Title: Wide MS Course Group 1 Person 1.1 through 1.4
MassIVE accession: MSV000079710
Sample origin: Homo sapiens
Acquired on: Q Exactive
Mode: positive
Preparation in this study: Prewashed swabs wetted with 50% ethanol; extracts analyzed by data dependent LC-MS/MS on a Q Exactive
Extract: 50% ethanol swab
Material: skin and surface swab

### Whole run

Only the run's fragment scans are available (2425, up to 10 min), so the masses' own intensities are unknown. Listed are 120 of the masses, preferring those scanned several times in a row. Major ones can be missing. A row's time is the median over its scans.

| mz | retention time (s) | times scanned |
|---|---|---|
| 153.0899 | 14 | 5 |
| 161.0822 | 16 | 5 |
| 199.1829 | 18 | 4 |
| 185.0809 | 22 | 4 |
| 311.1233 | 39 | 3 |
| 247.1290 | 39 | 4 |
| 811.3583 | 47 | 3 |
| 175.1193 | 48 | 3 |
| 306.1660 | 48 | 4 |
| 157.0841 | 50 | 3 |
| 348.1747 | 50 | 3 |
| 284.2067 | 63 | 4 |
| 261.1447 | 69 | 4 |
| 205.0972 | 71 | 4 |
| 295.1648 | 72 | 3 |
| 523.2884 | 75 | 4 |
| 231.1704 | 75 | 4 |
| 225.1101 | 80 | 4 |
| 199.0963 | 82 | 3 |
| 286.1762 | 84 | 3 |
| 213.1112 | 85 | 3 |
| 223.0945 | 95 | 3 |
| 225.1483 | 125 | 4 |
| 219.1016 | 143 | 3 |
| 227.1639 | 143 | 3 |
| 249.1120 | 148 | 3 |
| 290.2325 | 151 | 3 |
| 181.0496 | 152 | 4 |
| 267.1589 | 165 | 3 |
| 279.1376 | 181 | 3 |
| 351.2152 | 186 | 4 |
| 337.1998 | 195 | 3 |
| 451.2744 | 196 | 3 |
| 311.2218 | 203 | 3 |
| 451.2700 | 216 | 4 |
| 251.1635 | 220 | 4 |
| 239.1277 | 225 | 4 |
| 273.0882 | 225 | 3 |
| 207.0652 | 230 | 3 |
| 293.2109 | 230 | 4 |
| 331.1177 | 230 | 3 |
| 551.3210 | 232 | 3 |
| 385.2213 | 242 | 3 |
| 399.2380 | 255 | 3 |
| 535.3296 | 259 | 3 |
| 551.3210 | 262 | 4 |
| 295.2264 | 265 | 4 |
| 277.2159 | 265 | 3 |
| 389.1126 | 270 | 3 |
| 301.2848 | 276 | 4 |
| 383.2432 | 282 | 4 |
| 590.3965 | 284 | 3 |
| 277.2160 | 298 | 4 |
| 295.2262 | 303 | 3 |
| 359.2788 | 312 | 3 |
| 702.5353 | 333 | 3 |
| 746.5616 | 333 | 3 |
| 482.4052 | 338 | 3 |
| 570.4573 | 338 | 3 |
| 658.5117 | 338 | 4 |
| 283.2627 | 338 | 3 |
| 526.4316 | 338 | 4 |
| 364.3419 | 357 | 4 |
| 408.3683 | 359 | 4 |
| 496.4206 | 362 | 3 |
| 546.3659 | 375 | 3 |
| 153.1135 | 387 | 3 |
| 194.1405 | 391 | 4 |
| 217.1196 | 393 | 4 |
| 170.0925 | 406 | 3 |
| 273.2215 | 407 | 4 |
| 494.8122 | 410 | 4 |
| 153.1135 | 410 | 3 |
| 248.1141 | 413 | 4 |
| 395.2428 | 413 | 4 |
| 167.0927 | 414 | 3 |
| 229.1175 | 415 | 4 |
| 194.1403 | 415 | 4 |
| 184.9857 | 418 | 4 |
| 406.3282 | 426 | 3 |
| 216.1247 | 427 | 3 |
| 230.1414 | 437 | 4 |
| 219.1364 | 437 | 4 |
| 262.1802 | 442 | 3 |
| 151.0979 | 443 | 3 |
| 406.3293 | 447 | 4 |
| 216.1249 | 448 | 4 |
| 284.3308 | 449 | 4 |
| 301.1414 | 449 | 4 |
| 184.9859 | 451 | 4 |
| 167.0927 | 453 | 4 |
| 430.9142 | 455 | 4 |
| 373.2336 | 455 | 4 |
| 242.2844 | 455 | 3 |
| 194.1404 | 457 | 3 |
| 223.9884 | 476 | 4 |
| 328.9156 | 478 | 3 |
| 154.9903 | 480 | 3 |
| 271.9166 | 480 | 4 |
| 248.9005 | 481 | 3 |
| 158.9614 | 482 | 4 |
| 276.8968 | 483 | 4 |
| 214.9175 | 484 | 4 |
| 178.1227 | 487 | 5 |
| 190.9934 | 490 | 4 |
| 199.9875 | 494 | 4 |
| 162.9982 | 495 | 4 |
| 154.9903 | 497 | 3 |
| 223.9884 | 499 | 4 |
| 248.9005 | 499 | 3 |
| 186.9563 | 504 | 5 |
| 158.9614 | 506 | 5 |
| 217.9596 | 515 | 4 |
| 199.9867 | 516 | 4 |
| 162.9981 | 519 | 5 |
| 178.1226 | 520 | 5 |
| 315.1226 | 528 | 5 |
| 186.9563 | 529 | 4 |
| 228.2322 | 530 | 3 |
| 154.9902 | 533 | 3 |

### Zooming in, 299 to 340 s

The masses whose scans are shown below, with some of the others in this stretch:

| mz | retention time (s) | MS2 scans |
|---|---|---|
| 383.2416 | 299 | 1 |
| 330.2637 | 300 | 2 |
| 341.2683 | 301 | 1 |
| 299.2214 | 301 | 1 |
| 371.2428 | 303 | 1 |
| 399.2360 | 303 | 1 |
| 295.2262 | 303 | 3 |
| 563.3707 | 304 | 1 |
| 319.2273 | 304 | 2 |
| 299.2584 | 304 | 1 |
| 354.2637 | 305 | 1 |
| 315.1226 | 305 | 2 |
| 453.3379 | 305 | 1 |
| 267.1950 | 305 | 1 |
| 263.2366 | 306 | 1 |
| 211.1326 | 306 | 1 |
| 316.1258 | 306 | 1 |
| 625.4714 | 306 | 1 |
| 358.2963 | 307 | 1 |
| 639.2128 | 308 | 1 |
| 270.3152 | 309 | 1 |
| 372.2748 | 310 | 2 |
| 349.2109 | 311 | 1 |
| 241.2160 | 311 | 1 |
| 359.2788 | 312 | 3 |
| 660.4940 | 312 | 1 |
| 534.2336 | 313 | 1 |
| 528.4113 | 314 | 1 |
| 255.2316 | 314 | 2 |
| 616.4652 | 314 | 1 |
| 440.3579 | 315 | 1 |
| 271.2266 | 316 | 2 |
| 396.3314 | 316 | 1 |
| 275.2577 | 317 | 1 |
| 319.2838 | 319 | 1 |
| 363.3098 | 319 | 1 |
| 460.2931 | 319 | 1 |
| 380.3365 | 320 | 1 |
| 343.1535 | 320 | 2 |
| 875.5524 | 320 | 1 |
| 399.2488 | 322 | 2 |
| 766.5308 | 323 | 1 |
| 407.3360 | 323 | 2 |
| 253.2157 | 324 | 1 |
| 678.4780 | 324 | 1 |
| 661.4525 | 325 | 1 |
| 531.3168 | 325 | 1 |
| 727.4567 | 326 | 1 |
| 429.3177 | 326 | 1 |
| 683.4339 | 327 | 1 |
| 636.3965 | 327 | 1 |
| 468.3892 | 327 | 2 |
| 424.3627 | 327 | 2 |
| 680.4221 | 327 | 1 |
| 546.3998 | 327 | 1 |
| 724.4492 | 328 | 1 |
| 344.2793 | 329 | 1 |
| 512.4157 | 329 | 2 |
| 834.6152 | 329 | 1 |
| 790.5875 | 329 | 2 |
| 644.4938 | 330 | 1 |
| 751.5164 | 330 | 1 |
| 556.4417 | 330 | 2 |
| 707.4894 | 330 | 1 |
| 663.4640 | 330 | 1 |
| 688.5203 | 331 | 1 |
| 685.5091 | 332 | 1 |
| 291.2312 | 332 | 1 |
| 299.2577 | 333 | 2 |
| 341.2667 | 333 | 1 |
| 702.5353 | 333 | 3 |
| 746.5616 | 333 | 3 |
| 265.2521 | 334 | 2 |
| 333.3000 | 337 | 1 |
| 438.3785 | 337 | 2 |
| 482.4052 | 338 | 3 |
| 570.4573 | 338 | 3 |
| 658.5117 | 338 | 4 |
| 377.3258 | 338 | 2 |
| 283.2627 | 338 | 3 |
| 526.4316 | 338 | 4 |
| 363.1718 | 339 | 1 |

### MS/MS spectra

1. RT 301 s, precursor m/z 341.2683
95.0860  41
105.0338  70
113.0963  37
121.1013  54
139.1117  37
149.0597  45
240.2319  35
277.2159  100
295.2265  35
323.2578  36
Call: C20H37O4+; most likely C20H36O4 as [M+H]+. No structure assigned.
Peaks: 323.2578 = C20H35O3+ loss of H2O; 295.2265 = C18H31O3+ loss of C2H6O; 277.2159 = C18H29O2+; 149.0597 = C9H9O2+; 139.1117 = C9H15O+; 121.1013 = C9H13+; 113.0963 = C7H13O+; 105.0338 = C7H5O+; 95.0860 = C7H11+

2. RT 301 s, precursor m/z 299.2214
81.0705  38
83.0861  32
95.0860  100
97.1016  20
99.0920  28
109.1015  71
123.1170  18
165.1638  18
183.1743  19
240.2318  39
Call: Ion formula C17H31O4+; adduct and structure open.
Peaks: 183.1743 = C12H23O+ loss of C5H8O3; 165.1638 = C12H21+ loss of C5H10O4; 123.1170 = C9H15+ loss of C8H16O4; 109.1015 = C8H13+ loss of C9H18O4; 97.1016 = C7H13+; 95.0860 = C7H11+; 83.0861 = C6H11+; 81.0705 = C6H9+

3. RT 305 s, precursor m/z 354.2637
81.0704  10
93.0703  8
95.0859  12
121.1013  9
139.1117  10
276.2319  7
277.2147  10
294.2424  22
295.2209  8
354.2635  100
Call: Ion formula C20H36NO4+; adduct and structure open.
Peaks: 354.2635 = C20H36NO4+ precursor; 294.2424 = C18H32NO2+ loss of C2H4O2; 276.2319 = C18H30NO+ loss of C2H6O3; 139.1117 = C9H15O+; 121.1013 = C9H13+; 95.0859 = C7H11+; 93.0703 = C7H9+; 81.0704 = C6H9+

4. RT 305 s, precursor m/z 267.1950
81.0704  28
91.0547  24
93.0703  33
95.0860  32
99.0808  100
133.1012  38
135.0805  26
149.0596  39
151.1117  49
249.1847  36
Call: C16H27O3+; most likely C16H26O3 as [M+H]+. No structure assigned.
Peaks: 249.1847 = C16H25O2+ loss of H2O; 151.1117 = C10H15O+ loss of C6H12O2; 135.0805 = C9H11O+ loss of C7H16O2; 133.1012 = C10H13+ loss of C6H14O3; 99.0808 = C6H11O+ loss of C10H16O2; 95.0860 = C7H11+ loss of C9H16O3; 93.0703 = C7H9+ loss of C9H18O3; 91.0547 = C7H7+ loss of C9H20O3; 81.0704 = C6H9+ loss of C10H18O3
Possible structures for C16H26O3 [M+H]+ (probability): 9-(5-propylfuran-2-yl)nonanoic acid, CCCc1ccc(CCCCCCCCC(=O)O)o1: 23%; 5-Butyl-2-furanoctanoic acid, CCCCc1ccc(CCCCCCCC(=O)O)o1: 13%; none of these: 64%

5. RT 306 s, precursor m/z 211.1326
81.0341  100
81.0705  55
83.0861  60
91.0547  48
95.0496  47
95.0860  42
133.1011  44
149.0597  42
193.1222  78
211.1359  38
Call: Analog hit: Brassylic acid | O=C(O)CCCCCCCCCCCC(=O)O | [M+H-H2O]+ | delta -16.0313 | -CH4. That gives C12H19O3+. Treat the relationship as a lead only.
Peaks: 193.1222 = C12H17O2+ loss of H2O; 133.1011 = C10H13+ loss of C2H6O3; 95.0860 = C7H11+ loss of C5H8O3; 95.0496 = C6H7O+ loss of C6H12O2; 91.0547 = C7H7+ loss of C5H12O3; 83.0861 = C6H11+ loss of C6H8O3; 81.0705 = C6H9+ loss of C6H10O3; 81.0341 = C5H5O+ loss of C7H14O2

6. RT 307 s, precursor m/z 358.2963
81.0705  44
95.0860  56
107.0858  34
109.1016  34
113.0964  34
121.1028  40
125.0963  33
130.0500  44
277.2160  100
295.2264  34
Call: Ion formula C20H40NO4+; adduct and structure open.
Peaks: 295.2264 = C18H31O3+; 277.2160 = C18H29O2+; 125.0963 = C8H13O+; 113.0964 = C7H13O+; 109.1016 = C8H13+; 107.0858 = C8H11+; 95.0860 = C7H11+; 81.0705 = C6H9+

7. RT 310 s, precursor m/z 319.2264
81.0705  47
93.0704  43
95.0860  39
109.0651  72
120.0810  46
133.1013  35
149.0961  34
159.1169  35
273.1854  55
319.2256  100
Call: Level 4: C20H30O3 | [M+H]+.
Peaks: 319.2256 = C20H31O3+ precursor; 273.1854 = C18H25O2+ loss of C2H6O; 159.1169 = C12H15+ loss of C8H16O3; 149.0961 = C10H13O+ loss of C10H18O2; 133.1013 = C10H13+ loss of C10H18O3; 109.0651 = C7H9O+; 95.0860 = C7H11+; 93.0704 = C7H9+; 81.0705 = C6H9+

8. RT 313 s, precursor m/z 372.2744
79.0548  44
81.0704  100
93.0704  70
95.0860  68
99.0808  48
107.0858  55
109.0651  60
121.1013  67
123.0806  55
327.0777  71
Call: Ion formula C20H38NO5+; adduct and structure open.
Peaks: 121.1013 = C9H13+; 109.0651 = C7H9O+; 107.0858 = C8H11+; 99.0808 = C6H11O+; 95.0860 = C7H11+; 93.0704 = C7H9+; 81.0704 = C6H9+; 79.0548 = C6H7+

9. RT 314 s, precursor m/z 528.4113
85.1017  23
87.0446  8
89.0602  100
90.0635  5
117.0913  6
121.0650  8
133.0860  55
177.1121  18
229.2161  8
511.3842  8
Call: C26H58NO9+; most likely C26H54O9 as [M+NH4]+. No structure assigned.
Peaks: 511.3842 = C26H55O9+ loss of NH3; 229.2161 = C14H29O2+; 177.1121 = C8H17O4+; 133.0860 = C6H13O3+; 121.0650 = C8H9O+; 117.0913 = C6H13O2+; 89.0602 = C4H9O2+; 87.0446 = C4H7O2+; 85.1017 = C6H13+
Possible structures for C26H54O9 [M+NH4]+ (probability): CCCCCCCCCCOCCOCCOCCOCCOCCOCCOCCOCCO: 46%; CC(C)CCCCCCCOCCOCCOCCOCCOCCOCCOCCOCCO: 5%; none of these: 49%

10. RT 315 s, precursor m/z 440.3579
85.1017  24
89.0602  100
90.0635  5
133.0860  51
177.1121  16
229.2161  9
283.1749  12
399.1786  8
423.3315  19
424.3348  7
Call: C22H50NO7+; most likely C22H46O7 as [M+NH4]+. No structure assigned. Likely class: Organooxygen compounds.
Peaks: 423.3315 = C22H47O7+ loss of NH3; 283.1749 = C12H27O7+ loss of C10H23N; 229.2161 = C14H29O2+; 177.1121 = C8H17O4+; 133.0860 = C6H13O3+; 89.0602 = C4H9O2+; 85.1017 = C6H13+
Possible structures for C22H46O7 [M+NH4]+ (probability): CCCCCCCCCCOCCOCCOCCOCCOCCOCCO: 45%; CC(C)CCCCCCCOCCOCCOCCOCCOCCOCCO: 6%; none of these: 49%

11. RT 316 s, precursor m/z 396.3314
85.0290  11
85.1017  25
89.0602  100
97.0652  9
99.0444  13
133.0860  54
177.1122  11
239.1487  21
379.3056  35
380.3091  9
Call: C20H46NO6+; most likely C20H42O6 as [M+NH4]+. No structure assigned.
Peaks: 379.3056 = C20H43O6+ loss of NH3; 239.1487 = C10H23O6+ loss of C10H23N; 177.1122 = C8H17O4+; 133.0860 = C6H13O3+; 99.0444 = C5H7O2+; 97.0652 = C6H9O+; 89.0602 = C4H9O2+; 85.1017 = C6H13+; 85.0290 = C4H5O2+
Possible structures for C20H42O6 [M+NH4]+ (probability): 2-[2-[2-[2-(2-decoxyethoxy)ethoxy]ethoxy]ethoxy]ethanol, CCCCCCCCCCOCCOCCOCCOCCOCCO: 52%; CCCCC(C)CCCCOCCOCCOCCOCCOCCO: 6%; CCCCCCC(C)CCOCCOCCOCCOCCOCCO: 5%; CC(C)CCCCCCCOCCOCCOCCOCCOCCO: 4%; CCCCCC(C)CCCOCCOCCOCCOCCOCCO: 4%; none of these: 29%

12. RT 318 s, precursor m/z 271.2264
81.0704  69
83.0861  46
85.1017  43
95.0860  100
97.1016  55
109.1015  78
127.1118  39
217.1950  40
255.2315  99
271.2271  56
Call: C16H31O3+; most likely C16H30O3 as [M+H]+. No structure assigned.
Peaks: 271.2271 = C16H31O3+ precursor; 217.1950 = C16H25+ loss of 3 H2O; 127.1118 = C8H15O+ loss of C8H16O2; 109.1015 = C8H13+ loss of C8H18O3; 97.1016 = C7H13+ loss of C9H18O3; 95.0860 = C7H11+ loss of C9H20O3; 85.1017 = C6H13+ loss of C10H18O3; 83.0861 = C6H11+ loss of C10H20O3; 81.0704 = C6H9+ loss of C10H22O3

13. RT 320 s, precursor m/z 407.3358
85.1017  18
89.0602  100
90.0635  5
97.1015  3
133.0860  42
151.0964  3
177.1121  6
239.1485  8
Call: C22H46O6, [M+H]+: Laureth-5 or an isomer (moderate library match). CCCCCCCCCCCCOCCOCCOCCOCCOCCO The spectrum does not place double bonds or branches.
Peaks: 239.1485 = C10H23O6+ loss of C12H24; 151.0964 = C6H15O4+; 97.1015 = C7H13+; 85.1017 = C6H13+

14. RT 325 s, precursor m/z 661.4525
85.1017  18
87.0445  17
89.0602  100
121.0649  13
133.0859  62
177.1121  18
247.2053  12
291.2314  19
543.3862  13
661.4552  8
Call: Tentatively CCCCCCCCCc1ccc(OCCOCCOCCOCCOCCOCCOCCOCCOCCOCCO)cc1 or a related isomer (C35H64O11, [M+H]+).
Peaks: 661.4552 = C35H65O11+ precursor; 291.2314 = C19H31O2+; 247.2053 = C17H27O+; 177.1121 = C8H17O4+; 133.0859 = C6H13O3+; 121.0649 = C8H9O+; 89.0602 = C4H9O2+; 87.0445 = C4H7O2+; 85.1017 = C6H13+
Possible structures for C35H64O11 [M+H]+ (probability): CCCCCCCCCc1ccc(OCCOCCOCCOCCOCCOCCOCCOCCOCCOCCO)cc1: 28%; CC(C)C(C)CC(C)(C)c1ccc(OCCOCCOCCOCCOCCOCCOCCOCCOCCOCCO)cc1: 7%; CCCCCCC(C)(C)c1ccc(OCCOCCOCCOCCOCCOCCOCCOCCOCCOCCO)cc1: 3%; CCC(C)CCC(CC)c1ccc(OCCOCCOCCOCCOCCOCCOCCOCCOCCOCCO)cc1: 3%; CC(C)CCCCCCc1ccc(OCCOCCOCCOCCOCCOCCOCCOCCOCCOCCO)cc1: 3%; none of these: 56%

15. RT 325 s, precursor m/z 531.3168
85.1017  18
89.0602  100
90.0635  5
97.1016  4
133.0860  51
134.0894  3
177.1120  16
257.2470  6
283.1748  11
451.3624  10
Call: Tentatively CCCCCCCCCCCCOCCOCCOCCOCCOCCOCCOS(=O)(=O)O or a related isomer (C24H50O10S, [M+H]+).
Peaks: 451.3624 = C24H51O7+ loss of SO3; 283.1748 = C12H27O7+; 257.2470 = C16H33O2+; 177.1120 = C8H17O4+; 133.0860 = C6H13O3+; 97.1016 = C7H13+; 89.0602 = C4H9O2+; 85.1017 = C6H13+

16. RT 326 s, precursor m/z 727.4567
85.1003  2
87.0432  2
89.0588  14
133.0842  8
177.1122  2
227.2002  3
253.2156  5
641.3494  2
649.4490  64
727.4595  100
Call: Tentative composition C37H68NaO12+. This ion alone may not settle the call.

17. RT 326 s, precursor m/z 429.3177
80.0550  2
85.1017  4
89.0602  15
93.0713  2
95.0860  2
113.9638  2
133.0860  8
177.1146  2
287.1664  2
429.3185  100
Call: Appears at about the same time as scan 13, and the two masses fit one molecule, C22H46O6, as [M+H]+ there and [M+Na]+ here. Tentatively Laureth-5, CCCCCCCCCCCCOCCOCCOCCOCCOCCO or a related isomer (C22H46O6, [M+Na]+). Likely class: Organooxygen compounds. This ion alone may not settle the call.
Peaks: 429.3185 = C22H46NaO6+ precursor; 95.0860 = C7H11+; 85.1017 = C6H13+

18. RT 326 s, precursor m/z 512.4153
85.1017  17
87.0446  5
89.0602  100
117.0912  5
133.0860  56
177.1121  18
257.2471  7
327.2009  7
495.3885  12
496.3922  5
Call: Likely Dodecylheptaglycol, CCCCCCCCCCCCOCCOCCOCCOCCOCCOCCOCCO or a close isomer (C26H54O8, [M+NH4]+).
Peaks: 495.3885 = C26H55O8+ loss of NH3; 327.2009 = C14H31O8+ loss of C12H27N; 257.2471 = C16H33O2+; 177.1121 = C8H17O4+; 133.0860 = C6H13O3+; 117.0912 = C6H13O2+; 89.0602 = C4H9O2+; 87.0446 = C4H7O2+; 85.1017 = C6H13+

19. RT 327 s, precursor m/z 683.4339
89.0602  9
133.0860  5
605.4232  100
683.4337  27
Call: Appears at about the same time as scan 14, and together they fit one molecule, C35H64O11, as [M+H]+ there and [M+Na]+ here. The ion is then C35H64NaO11+.

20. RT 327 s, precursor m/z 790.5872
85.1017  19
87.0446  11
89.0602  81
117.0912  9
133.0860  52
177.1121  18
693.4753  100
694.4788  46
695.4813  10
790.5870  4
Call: Ion formula C39H84NO14+; adduct and structure open.
Peaks: 790.5870 = C39H84NO14+ precursor; 177.1121 = C8H17O4+; 133.0860 = C6H13O3+; 117.0912 = C6H13O2+; 89.0602 = C4H9O2+; 87.0446 = C4H7O2+; 85.1017 = C6H13+

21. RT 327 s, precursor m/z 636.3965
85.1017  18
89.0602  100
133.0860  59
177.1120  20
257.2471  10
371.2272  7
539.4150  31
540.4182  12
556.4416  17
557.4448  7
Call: Likely CCCCCCCCCCCCOCCOCCOCCOCCOCCOCCOCCOCCOS(=O)(=O)O or a close isomer (C28H58O12S, [M+NH4]+).
Peaks: 539.4150 = C28H59O9+ loss of H3NO3S; 371.2272 = C16H35O9+; 257.2471 = C16H33O2+; 177.1120 = C8H17O4+; 133.0860 = C6H13O3+; 89.0602 = C4H9O2+; 85.1017 = C6H13+

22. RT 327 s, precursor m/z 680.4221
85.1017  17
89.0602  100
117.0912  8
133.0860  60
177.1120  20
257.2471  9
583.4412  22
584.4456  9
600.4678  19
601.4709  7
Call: Tentatively CCCCCCCCCCCCOCCOCCOCCOCCOCCOCCOCCOCCOCCOS(=O)(=O)O or a related isomer (C30H62O13S, [M+NH4]+). Likely class: Organic sulfuric acids and derivatives.
Peaks: 583.4412 = C30H63O10+ loss of H3NO3S; 257.2471 = C16H33O2+; 177.1120 = C8H17O4+; 133.0860 = C6H13O3+; 117.0912 = C6H13O2+; 89.0602 = C4H9O2+; 85.1017 = C6H13+

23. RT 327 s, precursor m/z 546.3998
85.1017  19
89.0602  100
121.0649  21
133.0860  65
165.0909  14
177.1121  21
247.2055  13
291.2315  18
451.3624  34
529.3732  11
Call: Tentatively CCCCCCCCCc1ccc(OCCOCCOCCOCCOCCOCCOCCO)cc1 or a related isomer (C29H52O8, [M+NH4]+).
Peaks: 529.3732 = C29H53O8+ loss of NH3; 451.3624 = C24H51O7+ loss of C5H5NO; 291.2315 = C19H31O2+; 247.2055 = C17H27O+; 165.0909 = C10H13O2+; 121.0649 = C8H9O+; 85.1017 = C6H13+
Possible structures for C29H52O8 [M+NH4]+ (probability): CCCCCCCCCc1ccc(OCCOCCOCCOCCOCCOCCOCCO)cc1: 22%; CCCCCCC(C)(C)c1ccc(OCCOCCOCCOCCOCCOCCOCCO)cc1: 18%; none of these: 60%

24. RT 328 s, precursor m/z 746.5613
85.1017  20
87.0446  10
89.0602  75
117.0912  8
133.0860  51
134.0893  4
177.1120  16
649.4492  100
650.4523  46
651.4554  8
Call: C37H80NO13+; most likely C37H76O13 as [M+NH4]+. No structure assigned.
Peaks: 177.1120 = C8H17O4+; 133.0860 = C6H13O3+; 117.0912 = C6H13O2+; 89.0602 = C4H9O2+; 87.0446 = C4H7O2+; 85.1017 = C6H13+
Possible structures for C37H76O13 [M+NH4]+ (probability): CCCCCCCCCCCCCOCCOCCOCCOCCOCCOCCOCCOCCOCCOCCOCCOCCO: 37%; CC(C)CCCCCCCCCCOCCOCCOCCOCCOCCOCCOCCOCCOCCOCCOCCOCCO: 4%; none of these: 59%

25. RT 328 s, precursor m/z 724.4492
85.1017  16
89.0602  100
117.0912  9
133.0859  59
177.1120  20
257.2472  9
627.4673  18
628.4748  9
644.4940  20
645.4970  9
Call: Tentatively CCCCCCCCCCCCOCCOCCOCCOCCOCCOCCOCCOCCOCCOCCOS(=O)(=O)O or a related isomer (C32H66O14S, [M+NH4]+).
Peaks: 627.4673 = C32H67O11+ loss of H3NO3S; 257.2472 = C16H33O2+; 177.1120 = C8H17O4+; 133.0859 = C6H13O3+; 117.0912 = C6H13O2+; 89.0602 = C4H9O2+; 85.1017 = C6H13+

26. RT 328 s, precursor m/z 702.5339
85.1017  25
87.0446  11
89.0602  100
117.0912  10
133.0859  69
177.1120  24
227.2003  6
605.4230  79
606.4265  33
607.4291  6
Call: Tentatively CCCCCCCCCCCCCOCCOCCOCCOCCOCCOCCOCCOCCOCCOCCOCCO or a related isomer (C35H72O12, [M+NH4]+).
Peaks: 227.2003 = C14H27O2+; 177.1120 = C8H17O4+; 133.0859 = C6H13O3+; 117.0912 = C6H13O2+; 89.0602 = C4H9O2+; 87.0446 = C4H7O2+; 85.1017 = C6H13+
Possible structures for C35H72O12 [M+NH4]+ (probability): CCCCCCCCCCCCCOCCOCCOCCOCCOCCOCCOCCOCCOCCOCCOCCO: 32%; CC(C)CCCCCCCCCCOCCOCCOCCOCCOCCOCCOCCOCCOCCOCCOCCO: 4%; none of these: 64%

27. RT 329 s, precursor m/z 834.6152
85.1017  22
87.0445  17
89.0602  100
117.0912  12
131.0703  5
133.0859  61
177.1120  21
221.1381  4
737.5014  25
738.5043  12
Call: Tentatively CCCCCCCCCCCCCOCCOCCOCCOCCOCCOCCOCCOCCOCCOCCOCCOCCOCCOCCO or a related isomer (C41H84O15, [M+NH4]+). Likely class: Organooxygen compounds.
Peaks: 221.1381 = C10H21O5+; 177.1120 = C8H17O4+; 133.0859 = C6H13O3+; 131.0703 = C6H11O3+; 117.0912 = C6H13O2+; 89.0602 = C4H9O2+; 87.0445 = C4H7O2+; 85.1017 = C6H13+
Possible structures for C41H84O15 [M+NH4]+ (probability): CCCCCCCCCCCCCOCCOCCOCCOCCOCCOCCOCCOCCOCCOCCOCCOCCOCCOCCO: 37%; CC(C)CCCCCCCCCCOCCOCCOCCOCCOCCOCCOCCOCCOCCOCCOCCOCCOCCOCCO: 5%; none of these: 58%

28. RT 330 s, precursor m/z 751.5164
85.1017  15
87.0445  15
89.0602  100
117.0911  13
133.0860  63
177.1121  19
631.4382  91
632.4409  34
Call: Comes out with scan 24, and together they fit one molecule, C37H76O13, as [M+NH4]+ there and [M+Na]+ here. So this ion is probably C37H76NaO13+.
Peaks: 631.4382 = C32H64NaO10+ loss of C5H12O3; 177.1121 = C8H17O4+; 133.0860 = C6H13O3+; 117.0911 = C6H13O2+; 89.0602 = C4H9O2+; 87.0445 = C4H7O2+; 85.1017 = C6H13+

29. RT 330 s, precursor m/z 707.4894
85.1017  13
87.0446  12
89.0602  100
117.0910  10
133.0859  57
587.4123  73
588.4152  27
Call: Comes out with scan 26, and together they fit one molecule, C35H72O12, as [M+NH4]+ there and [M+Na]+ here. So this ion is probably C35H72NaO12+.
Peaks: 587.4123 = C30H60NaO9+ loss of C5H12O3; 133.0859 = C6H13O3+; 117.0910 = C6H13O2+; 89.0602 = C4H9O2+; 87.0446 = C4H7O2+; 85.1017 = C6H13+

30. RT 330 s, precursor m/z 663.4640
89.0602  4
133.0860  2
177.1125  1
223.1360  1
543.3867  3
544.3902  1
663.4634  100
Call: Tentatively C13-Alcohol-10-ethoxylate, CCCCCCCCCCCCCOCCOCCOCCOCCOCCOCCOCCOCCOCCOCCO or a related isomer (C33H68O11, [M+Na]+). This ion alone may not settle the call.
Peaks: 663.4634 = C33H68NaO11+ precursor; 543.3867 = C28H56NaO8+ loss of C5H12O3; 177.1125 = C8H17O4+; 133.0860 = C6H13O3+; 89.0602 = C4H9O2+

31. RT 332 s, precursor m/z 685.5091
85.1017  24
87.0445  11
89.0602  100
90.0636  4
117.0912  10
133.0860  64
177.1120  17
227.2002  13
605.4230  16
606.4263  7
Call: Elutes with scan 26, and the two masses fit one molecule, C35H72O12, as [M+NH4]+ there and [M+H]+ here. The ion is then C35H73O12+.
Peaks: 227.2002 = C14H27O2+; 177.1120 = C8H17O4+; 133.0860 = C6H13O3+; 117.0912 = C6H13O2+; 89.0602 = C4H9O2+; 87.0445 = C4H7O2+; 85.1017 = C6H13+

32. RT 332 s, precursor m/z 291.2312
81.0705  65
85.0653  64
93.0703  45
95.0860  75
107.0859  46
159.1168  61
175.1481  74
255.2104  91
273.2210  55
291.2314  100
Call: Tentative composition C19H31O2+. This scan alone may not settle the call.
Peaks: 291.2314 = C19H31O2+ precursor; 273.2210 = C19H29O+ loss of H2O; 255.2104 = C19H27+ loss of 2 H2O; 175.1481 = C13H19+ loss of C6H12O2; 159.1168 = C12H15+ loss of C7H16O2; 107.0859 = C8H11+ loss of C11H20O2; 95.0860 = C7H11+ loss of C12H20O2; 93.0703 = C7H9+ loss of C12H22O2; 85.0653 = C5H9O+; 81.0705 = C6H9+
Possible structures for C19H30O2 [M+H]+ (probability): androst-5-en-3beta,17beta-diol, CC12CCC(O)CC1=CCC1C2CCC2(C)C(O)CCC12: 19%; none of these: 81%

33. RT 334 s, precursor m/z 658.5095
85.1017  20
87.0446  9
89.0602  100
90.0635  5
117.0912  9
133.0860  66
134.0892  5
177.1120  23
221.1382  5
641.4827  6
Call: Tentatively C13-Alcohol-10-ethoxylate, CCCCCCCCCCCCCOCCOCCOCCOCCOCCOCCOCCOCCOCCOCCO or a related isomer (C33H68O11, [M+NH4]+). Likely class: Organooxygen compounds.
Peaks: 641.4827 = C33H69O11+ loss of NH3; 221.1382 = C10H21O5+; 177.1120 = C8H17O4+; 133.0860 = C6H13O3+; 117.0912 = C6H13O2+; 89.0602 = C4H9O2+; 87.0446 = C4H7O2+; 85.1017 = C6H13+
Possible structures for C33H68O11 [M+NH4]+ (probability): C13-Alcohol-10-ethoxylate, CCCCCCCCCCCCCOCCOCCOCCOCCOCCOCCOCCOCCOCCOCCO: 38%; CC(C)CCCCCCCCCCOCCOCCOCCOCCOCCOCCOCCOCCOCCOCCO: 4%; none of these: 58%

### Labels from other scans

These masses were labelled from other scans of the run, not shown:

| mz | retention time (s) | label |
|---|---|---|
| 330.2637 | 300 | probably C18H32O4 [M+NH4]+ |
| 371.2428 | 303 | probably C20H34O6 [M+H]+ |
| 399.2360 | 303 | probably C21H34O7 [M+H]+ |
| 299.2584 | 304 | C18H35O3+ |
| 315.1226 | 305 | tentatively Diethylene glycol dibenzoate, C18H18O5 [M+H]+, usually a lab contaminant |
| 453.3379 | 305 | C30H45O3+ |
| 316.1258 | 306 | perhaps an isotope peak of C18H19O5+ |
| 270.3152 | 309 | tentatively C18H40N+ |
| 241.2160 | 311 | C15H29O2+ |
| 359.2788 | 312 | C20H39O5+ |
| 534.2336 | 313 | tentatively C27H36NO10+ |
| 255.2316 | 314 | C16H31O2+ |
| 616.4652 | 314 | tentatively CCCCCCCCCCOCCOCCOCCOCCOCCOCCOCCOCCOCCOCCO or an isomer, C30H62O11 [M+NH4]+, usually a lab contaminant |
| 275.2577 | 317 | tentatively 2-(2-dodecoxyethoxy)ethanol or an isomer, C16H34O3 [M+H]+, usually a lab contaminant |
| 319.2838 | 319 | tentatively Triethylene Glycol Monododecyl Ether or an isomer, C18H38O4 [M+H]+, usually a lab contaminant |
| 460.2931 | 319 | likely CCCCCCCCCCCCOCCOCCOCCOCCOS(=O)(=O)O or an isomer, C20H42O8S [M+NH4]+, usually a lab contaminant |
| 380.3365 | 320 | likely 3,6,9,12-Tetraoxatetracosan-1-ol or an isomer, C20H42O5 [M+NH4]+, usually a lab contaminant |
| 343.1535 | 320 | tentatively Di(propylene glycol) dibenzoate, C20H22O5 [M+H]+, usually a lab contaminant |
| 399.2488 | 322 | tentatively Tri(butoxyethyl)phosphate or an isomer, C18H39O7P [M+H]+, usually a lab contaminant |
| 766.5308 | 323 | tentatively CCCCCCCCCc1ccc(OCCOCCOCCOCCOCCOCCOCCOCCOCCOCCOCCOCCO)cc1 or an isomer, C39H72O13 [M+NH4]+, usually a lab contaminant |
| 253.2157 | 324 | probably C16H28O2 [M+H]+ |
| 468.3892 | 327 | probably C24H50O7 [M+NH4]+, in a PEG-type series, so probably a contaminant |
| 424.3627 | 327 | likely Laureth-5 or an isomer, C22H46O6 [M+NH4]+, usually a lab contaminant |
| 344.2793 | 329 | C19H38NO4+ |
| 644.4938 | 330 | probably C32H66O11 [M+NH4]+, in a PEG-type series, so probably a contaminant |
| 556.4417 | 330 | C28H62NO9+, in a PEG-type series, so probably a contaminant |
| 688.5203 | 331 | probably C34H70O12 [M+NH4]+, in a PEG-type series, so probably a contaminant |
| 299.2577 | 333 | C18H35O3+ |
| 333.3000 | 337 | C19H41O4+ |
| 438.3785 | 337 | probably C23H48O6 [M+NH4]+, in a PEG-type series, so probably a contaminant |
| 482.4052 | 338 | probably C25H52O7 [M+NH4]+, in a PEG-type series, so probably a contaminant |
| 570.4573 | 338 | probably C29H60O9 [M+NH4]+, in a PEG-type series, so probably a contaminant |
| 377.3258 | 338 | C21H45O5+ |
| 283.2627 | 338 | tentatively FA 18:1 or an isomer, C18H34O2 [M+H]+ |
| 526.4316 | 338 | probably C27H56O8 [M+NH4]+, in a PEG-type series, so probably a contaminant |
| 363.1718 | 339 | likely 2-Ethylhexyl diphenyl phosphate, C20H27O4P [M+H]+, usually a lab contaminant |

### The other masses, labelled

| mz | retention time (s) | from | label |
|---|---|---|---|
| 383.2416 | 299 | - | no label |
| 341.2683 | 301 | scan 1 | probably C20H36O4 [M+H]+ |
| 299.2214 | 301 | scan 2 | C17H31O4+ |
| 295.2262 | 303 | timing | probably [M+H-H2O]+ of the molecule that gives 330.2637 (C18H32O4) |
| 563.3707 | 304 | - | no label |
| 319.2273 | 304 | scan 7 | probably C20H30O3 [M+H]+ |
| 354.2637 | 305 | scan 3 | C20H36NO4+ |
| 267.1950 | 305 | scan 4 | probably C16H26O3 [M+H]+ |
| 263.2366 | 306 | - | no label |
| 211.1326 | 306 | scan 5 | C12H19O3+ |
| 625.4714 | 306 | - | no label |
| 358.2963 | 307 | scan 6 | C20H40NO4+ |
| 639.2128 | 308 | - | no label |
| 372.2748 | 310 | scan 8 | C20H38NO5+ |
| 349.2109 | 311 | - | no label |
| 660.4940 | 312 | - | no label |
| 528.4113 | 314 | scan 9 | probably C26H54O9 [M+NH4]+ |
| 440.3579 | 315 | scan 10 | probably C22H46O7 [M+NH4]+ |
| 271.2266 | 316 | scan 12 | probably C16H30O3 [M+H]+ |
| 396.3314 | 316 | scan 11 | probably C20H42O6 [M+NH4]+ |
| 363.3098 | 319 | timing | probably [M+H]+ of the molecule that gives 380.3365 (likely 3,6,9,12-Tetraoxatetracosan-1-ol or an isomer), usually a lab contaminant |
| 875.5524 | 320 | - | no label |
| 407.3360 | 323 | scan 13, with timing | probably [M+H]+ of the molecule that gives 424.3627 (likely Laureth-5 or an isomer), usually a lab contaminant |
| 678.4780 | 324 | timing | probably [M+NH4]+ of the molecule that gives 661.4525 (C35H64O11), usually a lab contaminant |
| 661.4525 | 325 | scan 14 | tentatively CCCCCCCCCc1ccc(OCCOCCOCCOCCOCCOCCOCCOCCOCCOCCO)cc1 or an isomer, C35H64O11 [M+H]+, usually a lab contaminant |
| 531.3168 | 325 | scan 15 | tentatively CCCCCCCCCCCCOCCOCCOCCOCCOCCOCCOS(=O)(=O)O or an isomer, C24H50O10S [M+H]+, usually a lab contaminant |
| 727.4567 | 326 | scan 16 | tentatively C37H68NaO12+ |
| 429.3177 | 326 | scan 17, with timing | probably [M+Na]+ of the molecule that gives 424.3627 (likely Laureth-5 or an isomer), usually a lab contaminant |
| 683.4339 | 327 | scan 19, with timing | probably [M+Na]+ of the molecule that gives 661.4525 (C35H64O11), usually a lab contaminant |
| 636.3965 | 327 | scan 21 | likely CCCCCCCCCCCCOCCOCCOCCOCCOCCOCCOCCOCCOS(=O)(=O)O or an isomer, C28H58O12S [M+NH4]+, usually a lab contaminant |
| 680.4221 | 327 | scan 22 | tentatively CCCCCCCCCCCCOCCOCCOCCOCCOCCOCCOCCOCCOCCOS(=O)(=O)O or an isomer, C30H62O13S [M+NH4]+, usually a lab contaminant |
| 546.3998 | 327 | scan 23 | tentatively CCCCCCCCCc1ccc(OCCOCCOCCOCCOCCOCCOCCO)cc1 or an isomer, C29H52O8 [M+NH4]+, usually a lab contaminant |
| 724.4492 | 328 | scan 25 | tentatively CCCCCCCCCCCCOCCOCCOCCOCCOCCOCCOCCOCCOCCOCCOS(=O)(=O)O or an isomer, C32H66O14S [M+NH4]+, usually a lab contaminant |
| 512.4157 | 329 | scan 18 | likely Dodecylheptaglycol or an isomer, C26H54O8 [M+NH4]+, usually a lab contaminant |
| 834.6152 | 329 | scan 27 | tentatively CCCCCCCCCCCCCOCCOCCOCCOCCOCCOCCOCCOCCOCCOCCOCCOCCOCCOCCO or an isomer, C41H84O15 [M+NH4]+, usually a lab contaminant |
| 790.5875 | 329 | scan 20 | C39H84NO14+ |
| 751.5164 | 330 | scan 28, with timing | probably [M+Na]+ of the molecule that gives 746.5616 (C37H76O13) |
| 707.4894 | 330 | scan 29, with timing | probably [M+Na]+ of the molecule that gives 702.5353 (C35H72O12), usually a lab contaminant |
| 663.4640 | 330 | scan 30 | tentatively C13-Alcohol-10-ethoxylate or an isomer, C33H68O11 [M+Na]+, usually a lab contaminant |
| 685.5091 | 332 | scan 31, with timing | probably [M+H]+ of the molecule that gives 702.5353 (C35H72O12), usually a lab contaminant |
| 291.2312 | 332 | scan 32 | tentatively C19H31O2+ |
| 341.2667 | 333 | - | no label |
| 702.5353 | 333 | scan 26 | tentatively CCCCCCCCCCCCCOCCOCCOCCOCCOCCOCCOCCOCCOCCOCCOCCO or an isomer, C35H72O12 [M+NH4]+, usually a lab contaminant |
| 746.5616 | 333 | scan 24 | probably C37H76O13 [M+NH4]+ |
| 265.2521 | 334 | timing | probably [M+H-H2O]+ of the molecule that gives 283.2627 (tentatively FA 18:1 or an isomer) |
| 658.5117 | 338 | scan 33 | tentatively C13-Alcohol-10-ethoxylate or an isomer, C33H68O11 [M+NH4]+, usually a lab contaminant |

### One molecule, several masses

- At 300 s, 2 masses probably come from one molecule, C18H32O4: 330.2637 [M+NH4]+ and 295.2262 [M+H-H2O]+.
- At 320 s, 2 masses probably come from one molecule, likely 3,6,9,12-Tetraoxatetracosan-1-ol or an isomer (C20H42O5), usually a lab contaminant: 380.3365 [M+NH4]+ and 363.3098 [M+H]+.
- At 325 s, 3 masses probably come from one molecule, tentatively CCCCCCCCCc1ccc(OCCOCCOCCOCCOCCOCCOCCOCCOCCOCCO)cc1 or an isomer (C35H64O11), usually a lab contaminant: 661.4525 [M+H]+, 683.4339 [M+Na]+ and 678.4780 [M+NH4]+.
- At 327 s, 3 masses probably come from one molecule, likely Laureth-5 or an isomer (C22H46O6), usually a lab contaminant: 424.3627 [M+NH4]+, 407.3360 [M+H]+ and 429.3177 [M+Na]+.
- At 333 s, 3 masses probably come from one molecule, tentatively CCCCCCCCCCCCCOCCOCCOCCOCCOCCOCCOCCOCCOCCOCCOCCO or an isomer (C35H72O12), usually a lab contaminant: 702.5353 [M+NH4]+, 685.5091 [M+H]+ and 707.4894 [M+Na]+.
- At 333 s, 2 masses probably come from one molecule, C37H76O13: 746.5616 [M+NH4]+ and 751.5164 [M+Na]+.
- At 338 s, 2 masses probably come from one molecule, tentatively FA 18:1 or an isomer (C18H34O2): 283.2627 [M+H]+ and 265.2521 [M+H-H2O]+.